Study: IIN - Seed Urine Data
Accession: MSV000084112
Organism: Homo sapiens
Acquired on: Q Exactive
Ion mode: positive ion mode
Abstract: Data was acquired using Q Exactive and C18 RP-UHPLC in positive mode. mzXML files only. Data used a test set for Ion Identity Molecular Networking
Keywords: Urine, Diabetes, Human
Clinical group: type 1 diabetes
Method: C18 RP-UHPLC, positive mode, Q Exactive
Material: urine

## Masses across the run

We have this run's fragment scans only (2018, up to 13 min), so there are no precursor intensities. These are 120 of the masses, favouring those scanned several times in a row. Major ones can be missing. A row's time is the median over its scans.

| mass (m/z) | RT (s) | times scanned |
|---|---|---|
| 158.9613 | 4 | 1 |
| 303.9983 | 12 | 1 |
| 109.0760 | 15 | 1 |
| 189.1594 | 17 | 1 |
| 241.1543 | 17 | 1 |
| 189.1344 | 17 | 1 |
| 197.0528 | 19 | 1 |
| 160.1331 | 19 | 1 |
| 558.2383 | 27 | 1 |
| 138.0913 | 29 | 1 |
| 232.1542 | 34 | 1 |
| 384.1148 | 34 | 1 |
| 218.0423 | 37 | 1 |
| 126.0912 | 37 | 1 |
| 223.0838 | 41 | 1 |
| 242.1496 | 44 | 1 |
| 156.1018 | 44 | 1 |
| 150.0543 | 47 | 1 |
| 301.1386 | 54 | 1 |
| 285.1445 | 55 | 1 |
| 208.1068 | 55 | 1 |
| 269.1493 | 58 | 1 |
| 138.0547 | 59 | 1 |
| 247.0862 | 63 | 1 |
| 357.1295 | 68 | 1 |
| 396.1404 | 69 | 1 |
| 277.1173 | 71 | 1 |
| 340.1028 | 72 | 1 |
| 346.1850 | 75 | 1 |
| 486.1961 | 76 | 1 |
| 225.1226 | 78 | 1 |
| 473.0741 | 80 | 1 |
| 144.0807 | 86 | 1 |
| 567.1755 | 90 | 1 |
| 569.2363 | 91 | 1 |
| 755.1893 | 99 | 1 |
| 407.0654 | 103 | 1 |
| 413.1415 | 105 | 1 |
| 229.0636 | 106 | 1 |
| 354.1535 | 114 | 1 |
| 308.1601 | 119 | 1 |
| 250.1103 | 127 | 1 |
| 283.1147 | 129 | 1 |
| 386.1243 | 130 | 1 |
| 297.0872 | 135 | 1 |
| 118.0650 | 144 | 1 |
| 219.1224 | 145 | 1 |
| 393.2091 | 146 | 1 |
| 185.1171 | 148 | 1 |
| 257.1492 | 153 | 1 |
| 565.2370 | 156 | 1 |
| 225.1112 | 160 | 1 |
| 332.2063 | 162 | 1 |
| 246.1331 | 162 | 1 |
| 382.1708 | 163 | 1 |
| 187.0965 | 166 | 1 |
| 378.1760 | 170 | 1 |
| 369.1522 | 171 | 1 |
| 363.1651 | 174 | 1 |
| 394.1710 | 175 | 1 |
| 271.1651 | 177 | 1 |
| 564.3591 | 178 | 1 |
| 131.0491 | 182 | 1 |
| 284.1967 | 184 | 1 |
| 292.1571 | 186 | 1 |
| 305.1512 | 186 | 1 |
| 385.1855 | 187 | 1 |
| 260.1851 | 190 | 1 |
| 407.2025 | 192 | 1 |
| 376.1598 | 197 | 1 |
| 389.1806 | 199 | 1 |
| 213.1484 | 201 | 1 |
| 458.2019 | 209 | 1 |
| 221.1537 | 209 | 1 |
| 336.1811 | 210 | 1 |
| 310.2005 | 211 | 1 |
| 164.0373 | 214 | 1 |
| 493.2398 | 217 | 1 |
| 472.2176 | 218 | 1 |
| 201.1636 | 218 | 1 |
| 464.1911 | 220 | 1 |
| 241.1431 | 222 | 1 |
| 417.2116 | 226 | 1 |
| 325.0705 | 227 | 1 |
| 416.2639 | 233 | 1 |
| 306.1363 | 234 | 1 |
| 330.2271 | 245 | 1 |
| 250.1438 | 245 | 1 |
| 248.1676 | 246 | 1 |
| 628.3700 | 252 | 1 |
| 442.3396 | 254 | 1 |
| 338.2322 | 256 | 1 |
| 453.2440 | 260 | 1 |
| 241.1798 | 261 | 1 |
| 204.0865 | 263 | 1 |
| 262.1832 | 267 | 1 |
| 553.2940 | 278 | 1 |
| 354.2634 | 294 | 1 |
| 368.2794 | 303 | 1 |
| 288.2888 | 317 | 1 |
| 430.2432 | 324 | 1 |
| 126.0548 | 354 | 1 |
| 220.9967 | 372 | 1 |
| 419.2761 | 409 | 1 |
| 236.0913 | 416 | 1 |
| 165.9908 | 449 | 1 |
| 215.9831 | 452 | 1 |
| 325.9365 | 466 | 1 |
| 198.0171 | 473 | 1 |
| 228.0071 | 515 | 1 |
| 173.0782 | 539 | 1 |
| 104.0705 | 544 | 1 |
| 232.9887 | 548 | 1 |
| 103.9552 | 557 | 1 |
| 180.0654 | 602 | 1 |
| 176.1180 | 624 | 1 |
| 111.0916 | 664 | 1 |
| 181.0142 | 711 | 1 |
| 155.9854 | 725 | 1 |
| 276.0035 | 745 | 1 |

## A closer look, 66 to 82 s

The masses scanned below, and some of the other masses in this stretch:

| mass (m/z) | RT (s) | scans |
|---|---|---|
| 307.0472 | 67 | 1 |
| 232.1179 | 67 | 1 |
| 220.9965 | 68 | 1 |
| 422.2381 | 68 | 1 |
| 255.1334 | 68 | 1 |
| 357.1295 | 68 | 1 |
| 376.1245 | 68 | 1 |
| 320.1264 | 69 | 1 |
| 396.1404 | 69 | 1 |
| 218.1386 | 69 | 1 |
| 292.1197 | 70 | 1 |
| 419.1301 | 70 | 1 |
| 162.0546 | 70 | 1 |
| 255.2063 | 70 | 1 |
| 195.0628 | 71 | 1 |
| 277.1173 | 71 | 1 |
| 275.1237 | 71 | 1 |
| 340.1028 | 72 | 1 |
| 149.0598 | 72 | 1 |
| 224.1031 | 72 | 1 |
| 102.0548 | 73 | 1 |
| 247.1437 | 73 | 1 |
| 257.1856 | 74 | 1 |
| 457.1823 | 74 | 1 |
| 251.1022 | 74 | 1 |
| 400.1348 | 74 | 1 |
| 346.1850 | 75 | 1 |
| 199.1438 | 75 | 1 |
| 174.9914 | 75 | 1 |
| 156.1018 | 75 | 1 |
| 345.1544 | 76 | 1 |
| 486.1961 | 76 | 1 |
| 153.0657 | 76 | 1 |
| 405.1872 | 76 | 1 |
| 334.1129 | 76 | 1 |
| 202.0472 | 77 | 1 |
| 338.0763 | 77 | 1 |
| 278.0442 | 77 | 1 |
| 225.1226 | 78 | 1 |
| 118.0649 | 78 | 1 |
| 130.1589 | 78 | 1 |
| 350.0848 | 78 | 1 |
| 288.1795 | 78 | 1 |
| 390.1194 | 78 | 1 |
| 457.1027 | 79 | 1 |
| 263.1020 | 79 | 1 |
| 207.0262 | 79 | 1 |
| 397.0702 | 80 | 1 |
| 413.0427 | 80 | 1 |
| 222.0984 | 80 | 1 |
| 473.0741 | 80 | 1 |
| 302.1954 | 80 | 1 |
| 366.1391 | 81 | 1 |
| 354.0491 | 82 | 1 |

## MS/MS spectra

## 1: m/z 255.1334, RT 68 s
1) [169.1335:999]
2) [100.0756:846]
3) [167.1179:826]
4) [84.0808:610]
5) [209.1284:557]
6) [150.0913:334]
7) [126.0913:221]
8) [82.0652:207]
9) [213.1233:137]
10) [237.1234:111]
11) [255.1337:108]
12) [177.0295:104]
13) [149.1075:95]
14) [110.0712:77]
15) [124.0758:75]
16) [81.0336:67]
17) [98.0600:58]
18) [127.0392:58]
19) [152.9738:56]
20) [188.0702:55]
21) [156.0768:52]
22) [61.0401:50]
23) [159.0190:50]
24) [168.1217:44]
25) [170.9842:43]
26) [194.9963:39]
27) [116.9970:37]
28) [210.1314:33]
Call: Likely formula C12H18N2O4 ([M+H]+, ion C12H19N2O4+). Estimated probability 0.80. Likely class: Carboxylic acids and derivatives.
Fragment ions:
81.0336 = C5H5O+
82.0652 = C5H8N+
84.0808 = C5H10N+
98.0600 = C5H8NO+
100.0756 = C5H10NO+
124.0758 = C7H10NO+
126.0913 = C7H12NO+
127.0392 = C6H7O3+
149.1075 = C9H13N2+
150.0913 = C9H12NO+
167.1179 = C9H15N2O+
169.1335 = C9H17N2O+
188.0702 = C11H10NO2+
209.1284 = C11H17N2O2+
213.1233 = C10H17N2O3+
237.1234 = C12H17N2O3+
255.1337 = C12H19N2O4+ precursor
Candidates for C12H18N2O4 [M+H]+, with the chance of each:
CC#CC(=O)NCCCCC(NC(C)=O)C(=O)O (in silico) 10%
2-acetamido-6-(5-oxo-2H-pyrrol-1-yl)hexanoic acid, CC(=O)NC(CCCCN1CC=CC1=O)C(=O)O 7%
other 83%

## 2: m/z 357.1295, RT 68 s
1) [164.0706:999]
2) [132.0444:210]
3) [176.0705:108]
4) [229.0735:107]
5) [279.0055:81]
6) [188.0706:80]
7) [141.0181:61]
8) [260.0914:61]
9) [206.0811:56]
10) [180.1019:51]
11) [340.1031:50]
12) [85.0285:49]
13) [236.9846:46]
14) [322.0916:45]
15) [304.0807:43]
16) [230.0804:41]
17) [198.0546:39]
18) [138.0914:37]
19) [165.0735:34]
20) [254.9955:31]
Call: Likely formula C15H17NO8 ([M+NH4]+, ion C15H21N2O8+). Estimated probability 0.98.
Fragment ions:
85.0285 = C4H5O2+
132.0444 = C8H6NO+
141.0181 = C6H5O4+
164.0706 = C9H10NO2+
176.0705 = C10H10NO2+
180.1019 = C10H14NO2+
188.0706 = C11H10NO2+
206.0811 = C11H12NO3+
229.0735 = C13H11NO3+•
230.0804 = C13H12NO3+
260.0914 = C14H14NO4+
304.0807 = C15H14NO6+
322.0916 = C15H16NO7+
340.1031 = C15H18NO8+
Candidates for C15H17NO8 [M+NH4]+, with the chance of each:
6-Hydroxy-5-methoxyindole glucuronide, COc1cc2cc[nH]c2cc1OC1OC(C(=O)O)C(O)C(O)C1O 10%
5-Hydroxy-6-methoxyindole glucuronide, COc1cc2[nH]ccc2cc1OC1OC(C(=O)O)C(O)C(O)C1O 4%
other 86%

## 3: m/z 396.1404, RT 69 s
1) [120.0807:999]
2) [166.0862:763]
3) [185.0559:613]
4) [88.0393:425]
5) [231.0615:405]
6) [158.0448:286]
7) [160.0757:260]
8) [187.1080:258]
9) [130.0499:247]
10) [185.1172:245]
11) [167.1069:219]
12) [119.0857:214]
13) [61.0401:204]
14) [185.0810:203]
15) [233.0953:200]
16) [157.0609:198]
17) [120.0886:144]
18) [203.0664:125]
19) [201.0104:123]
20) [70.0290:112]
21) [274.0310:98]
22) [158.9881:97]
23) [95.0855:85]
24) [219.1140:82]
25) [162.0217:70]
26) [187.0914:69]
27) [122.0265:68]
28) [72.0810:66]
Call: Likely formula C17H21N3O8 ([M+H]+, ion C17H22N3O8+). Estimated probability 0.97.
Fragment ions:
70.0290 = C3H4NO+
72.0810 = C4H10N+
88.0393 = C3H6NO2+
95.0855 = C7H11+
119.0857 = C9H11+
120.0807 = C8H10N+
130.0499 = C5H8NO3+
157.0609 = C6H9N2O3+
158.0448 = C6H8NO4+
160.0757 = C10H10NO+
166.0862 = C9H12NO2+
167.1069 = C10H15O2+
185.0559 = C7H9N2O4+
185.0810 = C9H13O4+
185.1172 = C10H17O3+
187.1080 = C8H15N2O3+
203.0664 = C7H11N2O5+
231.0615 = C8H11N2O6+
233.0953 = C15H11N3+•
274.0310 = C8H8N3O8+
Candidates for C17H21N3O8 [M+H]+, with the chance of each:
Asp-Asp-Phe, NC(CC(=O)O)C(=O)NC(CC(=O)O)C(=O)NC(Cc1ccccc1)C(=O)O 49%
other 51%

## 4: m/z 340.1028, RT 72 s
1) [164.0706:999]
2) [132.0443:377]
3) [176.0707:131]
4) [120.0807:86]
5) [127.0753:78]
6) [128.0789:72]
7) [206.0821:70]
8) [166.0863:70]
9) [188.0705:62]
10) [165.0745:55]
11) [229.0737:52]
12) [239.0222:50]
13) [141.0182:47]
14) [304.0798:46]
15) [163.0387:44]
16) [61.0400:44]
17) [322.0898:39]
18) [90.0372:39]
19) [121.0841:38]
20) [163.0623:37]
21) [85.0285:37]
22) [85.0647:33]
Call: Appears at about the same time as scan 2, and the two masses fit one molecule, C15H17NO8, as [M+NH4]+ there and [M+H]+ here. The ion is then C15H18NO8+.
Fragment ions:
120.0807 = C8H10N+
127.0753 = C7H11O2+
132.0443 = C8H6NO+
141.0182 = C6H5O4+
163.0387 = C9H7O3+
164.0706 = C9H10NO2+
166.0863 = C9H12NO2+
176.0707 = C10H10NO2+
188.0705 = C11H10NO2+
206.0821 = C11H12NO3+

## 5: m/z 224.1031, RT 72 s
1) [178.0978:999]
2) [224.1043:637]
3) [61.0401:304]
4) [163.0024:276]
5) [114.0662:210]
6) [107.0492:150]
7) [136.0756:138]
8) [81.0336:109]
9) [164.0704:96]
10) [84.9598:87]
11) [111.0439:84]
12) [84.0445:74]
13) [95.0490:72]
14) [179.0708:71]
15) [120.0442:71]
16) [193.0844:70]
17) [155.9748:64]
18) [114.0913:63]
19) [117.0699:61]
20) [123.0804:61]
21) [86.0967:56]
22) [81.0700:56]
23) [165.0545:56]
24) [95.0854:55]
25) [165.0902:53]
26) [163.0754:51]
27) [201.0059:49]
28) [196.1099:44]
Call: Tentative composition C10H14N3O3+. Estimated probability 0.59.
Fragment ions:
81.0336 = C5H5O+
81.0700 = C6H9+
84.0445 = C4H6NO+
95.0490 = C6H7O+
95.0854 = C7H11+
107.0492 = C7H7O+
111.0439 = C6H7O2+
114.0662 = C4H8N3O+
114.0913 = C6H12NO+
117.0699 = C9H9+
120.0442 = C7H6NO+
123.0804 = C8H11O+
136.0756 = C8H10NO+
164.0704 = C9H10NO2+
165.0545 = C9H9O3+
178.0978 = C9H12N3O+
224.1043 = C10H14N3O3+ precursor
Candidates for C10H13N3O3 [M+H]+, with the chance of each:
N-amidino-tyrosine, N=C(N)NC(Cc1ccc(O)cc1)C(=O)O 26%
other 74%

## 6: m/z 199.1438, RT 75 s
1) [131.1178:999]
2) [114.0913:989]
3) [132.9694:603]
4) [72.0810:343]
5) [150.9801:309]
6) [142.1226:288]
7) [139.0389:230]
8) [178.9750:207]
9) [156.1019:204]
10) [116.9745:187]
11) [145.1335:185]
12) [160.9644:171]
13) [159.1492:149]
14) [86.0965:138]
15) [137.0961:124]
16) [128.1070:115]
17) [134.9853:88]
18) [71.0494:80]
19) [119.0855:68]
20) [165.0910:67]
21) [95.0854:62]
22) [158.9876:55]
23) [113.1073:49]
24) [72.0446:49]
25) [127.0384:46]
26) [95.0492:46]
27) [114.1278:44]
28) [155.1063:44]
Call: Level 2: C10H18N2O2 | [M+H]+ | C(=CC)C(=O)NCCCCNC(C)=O Stereochemistry is not determined.
Fragment ions:
71.0494 = C4H7O+ (*C(=O)C=CC)
72.0446 = C3H6NO+
72.0810 = C4H10N+
86.0965 = C5H12N+
95.0492 = C6H7O+
95.0854 = C7H11+
113.1073 = C6H13N2+
114.0913 = C6H12NO+
114.1278 = C7H16N+
119.0855 = C9H11+
128.1070 = C7H14NO+ (*CCCNC(=O)C=CC)
131.1178 = C6H15N2O+ (*NCCCCNC(C)=O)
137.0961 = C9H13O+
142.1226 = C8H16NO+ (*CCCCNC(=O)C=CC)
145.1335 = C7H17N2O+
155.1063 = C9H15O2+
156.1019 = C8H14NO2+

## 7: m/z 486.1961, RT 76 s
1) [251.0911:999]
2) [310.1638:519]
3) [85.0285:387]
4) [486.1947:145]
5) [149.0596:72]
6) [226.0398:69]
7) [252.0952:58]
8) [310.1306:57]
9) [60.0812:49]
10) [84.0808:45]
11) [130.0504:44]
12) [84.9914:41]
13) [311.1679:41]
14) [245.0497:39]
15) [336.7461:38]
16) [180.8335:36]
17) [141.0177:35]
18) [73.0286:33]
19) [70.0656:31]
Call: Likely formula C22H31NO11 ([M+H]+, ion C22H32NO11+). Estimated probability 0.91.
Fragment ions:
60.0812 = C3H10N+
84.0808 = C5H10N+
84.9914 = C3HO3+
85.0285 = C4H5O2+
130.0504 = C5H8NO3+
149.0596 = C9H9O2+
251.0911 = C13H15O5+
310.1638 = C16H24NO5+
486.1947 = C22H32NO11+ precursor
Candidates for C22H31NO11 [M+H]+, with the chance of each:
C[N+](C)(C)CC(CC(=O)[O-])OC(=O)CCc1cccc(OC2OC(C(=O)O)C(O)C(O)C2O)c1 (in silico) 15%
C[N+](C)(C)CC(CC(=O)[O-])OC(=O)CCc1ccccc1OC1OC(C(=O)O)C(O)C(O)C1O (in silico) 4%
other 81%

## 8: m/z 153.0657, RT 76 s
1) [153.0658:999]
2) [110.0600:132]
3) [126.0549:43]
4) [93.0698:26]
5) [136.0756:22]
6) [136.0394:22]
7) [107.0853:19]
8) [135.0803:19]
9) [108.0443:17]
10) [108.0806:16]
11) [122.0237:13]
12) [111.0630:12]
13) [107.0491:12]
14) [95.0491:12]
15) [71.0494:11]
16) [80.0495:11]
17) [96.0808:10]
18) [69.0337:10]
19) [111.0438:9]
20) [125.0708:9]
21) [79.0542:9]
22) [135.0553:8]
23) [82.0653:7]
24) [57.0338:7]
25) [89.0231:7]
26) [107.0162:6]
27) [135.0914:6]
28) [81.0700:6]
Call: Tentatively N1-Methyl-2-pyridone-5-carboxamide, Cn1cc(C(N)=O)ccc1=O (C7H8N2O2, [M+H]+). Estimated probability 0.61.
Fragment ions:
57.0338 = C3H5O+
69.0337 = C4H5O+
71.0494 = C4H7O+
79.0542 = C6H7+
80.0495 = C5H6N+
81.0700 = C6H9+
82.0653 = C5H8N+
95.0491 = C6H7O+
108.0443 = C6H6NO+
110.0600 = C6H8NO+
111.0438 = C6H7O2+
122.0237 = C6H4NO2+
125.0708 = C6H9N2O+
126.0549 = C6H8NO2+
135.0553 = C7H7N2O+
136.0394 = C7H6NO2+
153.0658 = C7H9N2O2+ precursor
Candidates for C7H8N2O2 [M+H]+, with the chance of each:
N1-Methyl-2-pyridone-5-carboxamide, Cn1cc(C(N)=O)ccc1=O 61%
other 39%

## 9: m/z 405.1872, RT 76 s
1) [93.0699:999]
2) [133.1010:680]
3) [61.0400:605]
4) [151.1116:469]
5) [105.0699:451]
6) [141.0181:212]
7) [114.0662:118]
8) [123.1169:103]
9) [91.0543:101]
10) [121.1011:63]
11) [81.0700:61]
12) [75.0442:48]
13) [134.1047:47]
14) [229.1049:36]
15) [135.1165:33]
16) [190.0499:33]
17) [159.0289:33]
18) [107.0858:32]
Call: Fragments with one fitting formula: 151.1116 C10H15O+, 133.1010 C10H13+, 123.1169 C9H15+, 121.1011 C9H13+, 114.0662 C4H8N3O+, 105.0699 C8H9+, 93.0699 C7H9+, 91.0543 C7H7+, 81.0700 C6H9+. Tentative formulas, best first: C17H29N2O9+ 0.26; C18H33N2O4S2+ 0.09. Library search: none.

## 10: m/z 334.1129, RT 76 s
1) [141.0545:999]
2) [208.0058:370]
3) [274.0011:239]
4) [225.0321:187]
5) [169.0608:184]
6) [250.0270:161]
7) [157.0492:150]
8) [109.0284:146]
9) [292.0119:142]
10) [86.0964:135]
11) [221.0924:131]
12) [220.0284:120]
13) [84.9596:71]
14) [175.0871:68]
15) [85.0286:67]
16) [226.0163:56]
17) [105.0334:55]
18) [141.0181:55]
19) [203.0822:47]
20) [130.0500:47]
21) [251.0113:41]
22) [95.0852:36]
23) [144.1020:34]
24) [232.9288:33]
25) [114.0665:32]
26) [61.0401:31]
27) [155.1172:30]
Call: Tentative composition C13H20NO9+. Some main peaks are unassigned, so the spectrum may be mixed.

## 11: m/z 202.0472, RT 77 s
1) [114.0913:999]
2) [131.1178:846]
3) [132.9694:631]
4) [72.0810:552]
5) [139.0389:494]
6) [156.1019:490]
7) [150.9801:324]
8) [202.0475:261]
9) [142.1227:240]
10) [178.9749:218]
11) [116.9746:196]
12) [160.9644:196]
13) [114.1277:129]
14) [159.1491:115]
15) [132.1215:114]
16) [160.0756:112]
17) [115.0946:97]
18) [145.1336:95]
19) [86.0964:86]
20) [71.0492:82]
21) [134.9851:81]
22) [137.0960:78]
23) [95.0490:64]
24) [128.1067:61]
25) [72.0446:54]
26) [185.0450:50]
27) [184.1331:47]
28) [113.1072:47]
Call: Tentative composition C9H9NNaO3+. Another ion of the same compound would help confirm this. Some main peaks are unassigned, so the spectrum may be mixed.

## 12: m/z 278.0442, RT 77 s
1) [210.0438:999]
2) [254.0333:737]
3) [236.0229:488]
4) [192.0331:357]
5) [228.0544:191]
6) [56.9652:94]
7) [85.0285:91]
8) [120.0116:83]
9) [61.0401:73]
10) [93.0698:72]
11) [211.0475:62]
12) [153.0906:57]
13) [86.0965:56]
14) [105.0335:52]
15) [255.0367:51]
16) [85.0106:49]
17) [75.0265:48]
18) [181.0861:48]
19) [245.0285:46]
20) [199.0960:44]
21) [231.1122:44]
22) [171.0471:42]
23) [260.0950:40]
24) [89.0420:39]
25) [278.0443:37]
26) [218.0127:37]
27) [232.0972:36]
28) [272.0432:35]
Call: Fragments with one fitting formula: 93.0698 C7H9+, 86.0965 C5H12N+, 85.0285 C4H5O2+. No confident formula. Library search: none.

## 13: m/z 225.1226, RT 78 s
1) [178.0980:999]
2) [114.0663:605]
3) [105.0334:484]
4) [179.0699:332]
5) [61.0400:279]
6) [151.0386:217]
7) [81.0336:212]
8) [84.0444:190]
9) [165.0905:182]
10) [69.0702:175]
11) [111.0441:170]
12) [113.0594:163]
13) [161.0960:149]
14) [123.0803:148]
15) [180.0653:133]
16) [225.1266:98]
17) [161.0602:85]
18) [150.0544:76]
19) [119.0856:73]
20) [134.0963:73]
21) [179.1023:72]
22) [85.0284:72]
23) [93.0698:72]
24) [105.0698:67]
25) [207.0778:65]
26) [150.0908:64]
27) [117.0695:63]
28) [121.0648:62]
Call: Tentative composition C11H17N2O3+. Estimated probability 0.78.
Fragment ions:
69.0702 = C5H9+
81.0336 = C5H5O+
84.0444 = C4H6NO+
85.0284 = C4H5O2+
93.0698 = C7H9+
105.0334 = C7H5O+
105.0698 = C8H9+
111.0441 = C6H7O2+
113.0594 = C6H9O2+
117.0695 = C9H9+
119.0856 = C9H11+
121.0648 = C8H9O+
123.0803 = C8H11O+
134.0963 = C9H12N+
150.0544 = C8H8NO2+
150.0908 = C9H12NO+
151.0386 = C8H7O3+
161.0602 = C10H9O2+
165.0905 = C10H13O2+
179.0699 = C10H11O3+
180.0653 = C9H10NO3+
Candidates for C11H16N2O3 [M+H]+, with the chance of each:
Butalbital, C=CCC1(CC(C)C)C(=O)NC(=O)NC1=O 22%
Vinbarbital, CCC=C(C)C1(CC)C(=O)NC(=O)NC1=O 18%
Talbutal, C=CCC1(C(C)CC)C(=O)NC(=O)NC1=O 4%
5-Allyl-5-butylbarbituric acid, C=CCC1(CCCC)C(=O)NC(=O)NC1=O 4%
other 52%

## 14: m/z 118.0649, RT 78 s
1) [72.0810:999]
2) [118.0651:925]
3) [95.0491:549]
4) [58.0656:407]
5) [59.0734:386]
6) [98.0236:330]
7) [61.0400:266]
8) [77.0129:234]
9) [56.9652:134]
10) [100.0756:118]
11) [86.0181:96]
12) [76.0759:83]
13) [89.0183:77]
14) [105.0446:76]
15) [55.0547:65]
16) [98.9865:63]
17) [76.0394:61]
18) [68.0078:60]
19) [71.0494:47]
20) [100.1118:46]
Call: Tentative composition C8H8N+.

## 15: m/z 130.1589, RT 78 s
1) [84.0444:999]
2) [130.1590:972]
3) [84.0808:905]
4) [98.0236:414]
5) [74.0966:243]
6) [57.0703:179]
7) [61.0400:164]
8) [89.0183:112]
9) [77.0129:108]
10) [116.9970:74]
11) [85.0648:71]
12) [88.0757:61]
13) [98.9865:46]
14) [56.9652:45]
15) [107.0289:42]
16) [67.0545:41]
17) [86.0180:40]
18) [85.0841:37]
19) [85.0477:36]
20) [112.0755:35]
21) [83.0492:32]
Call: Composition C8H20N+; not identified further. Some main peaks are unassigned, so the spectrum may be mixed.

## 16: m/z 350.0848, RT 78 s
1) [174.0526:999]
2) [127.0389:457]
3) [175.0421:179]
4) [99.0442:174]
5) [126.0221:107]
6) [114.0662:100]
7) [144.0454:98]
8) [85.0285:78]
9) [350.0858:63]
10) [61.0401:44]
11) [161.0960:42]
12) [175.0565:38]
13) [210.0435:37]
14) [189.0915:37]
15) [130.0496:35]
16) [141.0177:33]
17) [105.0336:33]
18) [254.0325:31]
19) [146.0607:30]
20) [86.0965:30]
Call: Tentatively Acetaminophen glucuronide, CC(=O)Nc1ccc(OC2OC(C(=O)O)C(O)C(O)C2O)cc1 or a related isomer (C14H17NO8, [M+Na]+). Estimated probability 0.55.
Fragment ions:
85.0285 = C4H5O2+
99.0442 = C5H7O2+
127.0389 = C6H7O3+
161.0960 = C11H13O+
174.0526 = C8H9NNaO2+
350.0858 = C14H17NNaO8+ precursor

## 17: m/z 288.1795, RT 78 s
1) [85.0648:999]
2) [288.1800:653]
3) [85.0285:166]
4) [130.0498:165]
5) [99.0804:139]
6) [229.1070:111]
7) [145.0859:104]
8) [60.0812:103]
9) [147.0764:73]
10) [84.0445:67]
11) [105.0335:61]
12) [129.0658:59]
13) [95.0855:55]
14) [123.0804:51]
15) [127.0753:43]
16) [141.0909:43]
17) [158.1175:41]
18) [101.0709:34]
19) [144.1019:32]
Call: Likely formula C14H25NO5 ([M+H]+, ion C14H26NO5+). Estimated probability 0.89.
Fragment ions:
60.0812 = C3H10N+
84.0445 = C4H6NO+
85.0285 = C4H5O2+
85.0648 = C5H9O+
95.0855 = C7H11+
99.0804 = C6H11O+
105.0335 = C7H5O+
123.0804 = C8H11O+
127.0753 = C7H11O2+
130.0498 = C5H8NO3+
141.0909 = C8H13O2+
145.0859 = C7H13O3+
158.1175 = C8H16NO2+
229.1070 = C11H17O5+
288.1800 = C14H26NO5+ precursor
Candidates for C14H25NO5 [M+H]+, with the chance of each:
C[N+](C)(C)CC(CC(=O)[O-])OC(=O)CC1CCCCO1 (in silico) 9%
other 91%

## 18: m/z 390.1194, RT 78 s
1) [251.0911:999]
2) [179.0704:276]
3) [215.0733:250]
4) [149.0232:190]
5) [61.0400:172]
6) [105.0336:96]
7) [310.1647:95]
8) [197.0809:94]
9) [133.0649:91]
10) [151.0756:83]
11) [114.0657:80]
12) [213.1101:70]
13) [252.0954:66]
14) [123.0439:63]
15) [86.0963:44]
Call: Likely formula C20H15N5O4 ([M+H]+, ion C20H16N5O4+).

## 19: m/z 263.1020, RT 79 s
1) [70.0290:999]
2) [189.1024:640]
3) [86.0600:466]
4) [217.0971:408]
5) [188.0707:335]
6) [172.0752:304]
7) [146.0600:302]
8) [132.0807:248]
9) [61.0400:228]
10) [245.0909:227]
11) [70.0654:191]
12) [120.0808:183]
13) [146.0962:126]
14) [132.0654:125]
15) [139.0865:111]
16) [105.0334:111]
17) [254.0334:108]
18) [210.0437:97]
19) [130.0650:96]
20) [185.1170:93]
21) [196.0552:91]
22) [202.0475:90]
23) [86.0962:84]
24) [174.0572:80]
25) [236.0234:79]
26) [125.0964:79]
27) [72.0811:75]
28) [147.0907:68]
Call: Likely formula C13H14N2O4 ([M+H]+, ion C13H15N2O4+). A better scan would help confirm this. Estimated probability 0.83.
Fragment ions:
70.0290 = C3H4NO+
70.0654 = C4H8N+
72.0811 = C4H10N+
86.0600 = C4H8NO+
105.0334 = C7H5O+
120.0808 = C8H10N+
130.0650 = C9H8N+
132.0654 = C5H10NO3+
132.0807 = C9H10N+
139.0865 = C7H11N2O+
146.0600 = C9H8NO+
146.0962 = C10H12N+
147.0907 = C9H11N2+
172.0752 = C11H10NO+
188.0707 = C11H10NO2+
189.1024 = C11H13N2O+
217.0971 = C12H13N2O2+
245.0909 = C13H13N2O3+
Candidates for C13H14N2O4 [M+H]+, with the chance of each:
O=C(O)CC1NC(=O)C(Cc2ccccc2)NC1=O 19%
2-(3-amino-2,5-dioxopyrrolidin-1-yl)-3-phenylpropanoic acid, NC1CC(=O)N(C(Cc2ccccc2)C(=O)O)C1=O 4%
6-amino-3-benzyl-1,4-oxazocane-2,5,8-trione, NC1CC(=O)OC(=O)C(Cc2ccccc2)NC1=O 3%
5-benzyl-1-methyl-3,6-dioxopiperazine-2-carboxylic acid, CN1C(=O)C(Cc2ccccc2)NC(=O)C1C(=O)O 3%
other 71%

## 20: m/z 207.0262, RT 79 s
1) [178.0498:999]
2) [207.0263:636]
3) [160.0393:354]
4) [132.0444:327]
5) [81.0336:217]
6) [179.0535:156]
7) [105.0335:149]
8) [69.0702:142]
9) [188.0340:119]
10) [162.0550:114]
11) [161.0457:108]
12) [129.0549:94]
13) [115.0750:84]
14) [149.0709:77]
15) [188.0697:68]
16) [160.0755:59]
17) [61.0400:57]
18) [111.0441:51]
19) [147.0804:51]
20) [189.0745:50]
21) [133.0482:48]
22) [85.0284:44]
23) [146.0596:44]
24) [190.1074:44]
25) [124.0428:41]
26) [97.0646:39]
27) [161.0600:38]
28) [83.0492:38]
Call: Tentative composition C8H8NaO5+. Another ion of the same compound would help confirm this. Some main peaks are unassigned, so the spectrum may be mixed.

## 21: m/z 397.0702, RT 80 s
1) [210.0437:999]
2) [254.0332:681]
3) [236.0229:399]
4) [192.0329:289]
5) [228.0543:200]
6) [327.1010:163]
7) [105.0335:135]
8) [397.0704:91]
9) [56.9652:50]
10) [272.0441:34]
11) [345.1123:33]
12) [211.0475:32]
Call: Tentative formulas, best first: C16H17N2O8S+ 0.41. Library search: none.

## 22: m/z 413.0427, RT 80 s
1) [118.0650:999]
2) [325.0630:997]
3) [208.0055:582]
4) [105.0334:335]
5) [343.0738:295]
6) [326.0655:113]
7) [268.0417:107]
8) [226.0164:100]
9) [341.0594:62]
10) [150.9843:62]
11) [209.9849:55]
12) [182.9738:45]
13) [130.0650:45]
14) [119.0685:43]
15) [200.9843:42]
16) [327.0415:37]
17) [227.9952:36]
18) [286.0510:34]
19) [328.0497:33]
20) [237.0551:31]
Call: Probably not a sample metabolite as such: iron adduct ion, FeC18H17N2O6+. Estimated probability 0.65.

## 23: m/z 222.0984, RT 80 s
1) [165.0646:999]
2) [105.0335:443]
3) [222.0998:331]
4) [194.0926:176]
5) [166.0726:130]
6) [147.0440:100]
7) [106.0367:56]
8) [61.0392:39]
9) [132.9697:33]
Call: Tentatively Isosepiapterin, CCC(=O)C1=Nc2c([nH]c(N)nc2=O)NC1 (C9H11N5O2, [M+H]+). Estimated probability 0.64. Likely class: Pteridines and derivatives.
Fragment ions:
165.0646 = C6H7N5O+•
166.0726 = C6H8N5O+
222.0998 = C9H12N5O2+ precursor
Candidates, with the chance of each:
Isosepiapterin, CCC(=O)C1=Nc2c([nH]c(N)nc2=O)NC1 as [M+H]+ 64%
Dihydrobiopterin, CC(O)C(O)C1=Nc2c([nH]c(N)nc2=O)NC1 as [M+H-H2O]+ 8%
other 28%

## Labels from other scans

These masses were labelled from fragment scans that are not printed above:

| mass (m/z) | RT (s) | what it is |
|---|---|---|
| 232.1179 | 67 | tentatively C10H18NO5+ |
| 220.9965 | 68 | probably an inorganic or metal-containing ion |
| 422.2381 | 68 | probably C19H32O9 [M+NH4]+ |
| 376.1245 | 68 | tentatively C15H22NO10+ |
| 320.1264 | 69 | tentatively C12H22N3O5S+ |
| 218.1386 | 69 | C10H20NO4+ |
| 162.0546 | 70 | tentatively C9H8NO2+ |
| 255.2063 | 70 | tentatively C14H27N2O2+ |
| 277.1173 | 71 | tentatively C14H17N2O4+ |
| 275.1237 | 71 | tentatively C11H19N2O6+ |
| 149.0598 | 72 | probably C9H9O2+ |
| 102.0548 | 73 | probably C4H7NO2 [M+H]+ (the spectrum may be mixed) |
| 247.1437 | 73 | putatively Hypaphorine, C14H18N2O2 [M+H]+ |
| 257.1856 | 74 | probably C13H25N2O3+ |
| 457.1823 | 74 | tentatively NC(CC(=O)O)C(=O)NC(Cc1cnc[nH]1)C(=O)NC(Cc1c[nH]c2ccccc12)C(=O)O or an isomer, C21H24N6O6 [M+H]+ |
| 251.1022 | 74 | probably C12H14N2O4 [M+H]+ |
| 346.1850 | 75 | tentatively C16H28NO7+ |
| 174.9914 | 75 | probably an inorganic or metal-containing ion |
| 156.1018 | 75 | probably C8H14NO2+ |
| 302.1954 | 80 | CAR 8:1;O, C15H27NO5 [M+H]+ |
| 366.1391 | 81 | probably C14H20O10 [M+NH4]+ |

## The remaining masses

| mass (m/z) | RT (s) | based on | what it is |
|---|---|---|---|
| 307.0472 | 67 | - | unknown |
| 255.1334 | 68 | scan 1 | probably C12H18N2O4 [M+H]+ |
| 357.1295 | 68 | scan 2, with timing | probably [M+NH4]+ of the molecule that gives 340.1028 (C15H17NO8) |
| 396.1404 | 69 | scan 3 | probably C17H21N3O8 [M+H]+ |
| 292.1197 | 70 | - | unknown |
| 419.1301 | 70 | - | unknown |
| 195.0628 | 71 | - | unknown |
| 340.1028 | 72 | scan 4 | probably C15H17NO8 [M+H]+ |
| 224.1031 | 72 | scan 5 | tentatively C10H14N3O3+ |
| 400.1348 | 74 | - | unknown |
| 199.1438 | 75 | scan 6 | putatively CC=CC(=O)NCCCCNC(C)=O, C10H18N2O2 [M+H]+ |
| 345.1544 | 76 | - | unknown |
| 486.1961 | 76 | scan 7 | probably C22H31NO11 [M+H]+ |
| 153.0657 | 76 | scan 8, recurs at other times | tentatively N1-Methyl-2-pyridone-5-carboxamide, C7H8N2O2 [M+H]+ (perhaps background, or a peak's tail) |
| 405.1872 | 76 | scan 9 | unknown |
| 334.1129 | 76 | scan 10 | tentatively C13H20NO9+ (the spectrum may be mixed) |
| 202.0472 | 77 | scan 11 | tentatively C9H9NNaO3+ (the spectrum may be mixed) |
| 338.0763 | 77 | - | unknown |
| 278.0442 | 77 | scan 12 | unknown |
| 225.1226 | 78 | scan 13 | tentatively C11H17N2O3+ |
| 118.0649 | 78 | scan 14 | tentatively C8H8N+ |
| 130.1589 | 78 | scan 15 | probably C8H20N+ (the spectrum may be mixed) |
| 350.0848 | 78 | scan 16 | tentatively Acetaminophen glucuronide or an isomer, C14H17NO8 [M+Na]+ |
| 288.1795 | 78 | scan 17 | probably C14H25NO5 [M+H]+ |
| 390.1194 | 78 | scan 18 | probably C20H15N5O4 [M+H]+ |
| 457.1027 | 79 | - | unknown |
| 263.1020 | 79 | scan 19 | probably C13H14N2O4 [M+H]+ |
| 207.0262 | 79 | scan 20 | tentatively C8H8NaO5+ (the spectrum may be mixed) |
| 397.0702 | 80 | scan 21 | unknown |
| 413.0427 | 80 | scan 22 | probably an iron adduct ion |
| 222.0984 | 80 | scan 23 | tentatively Isosepiapterin, C9H11N5O2 [M+H]+ |
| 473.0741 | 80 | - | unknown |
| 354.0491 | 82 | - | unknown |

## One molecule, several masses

- At 72 s, 2 masses probably come from one molecule, C15H17NO8: 340.1028 [M+H]+ and 357.1295 [M+NH4]+.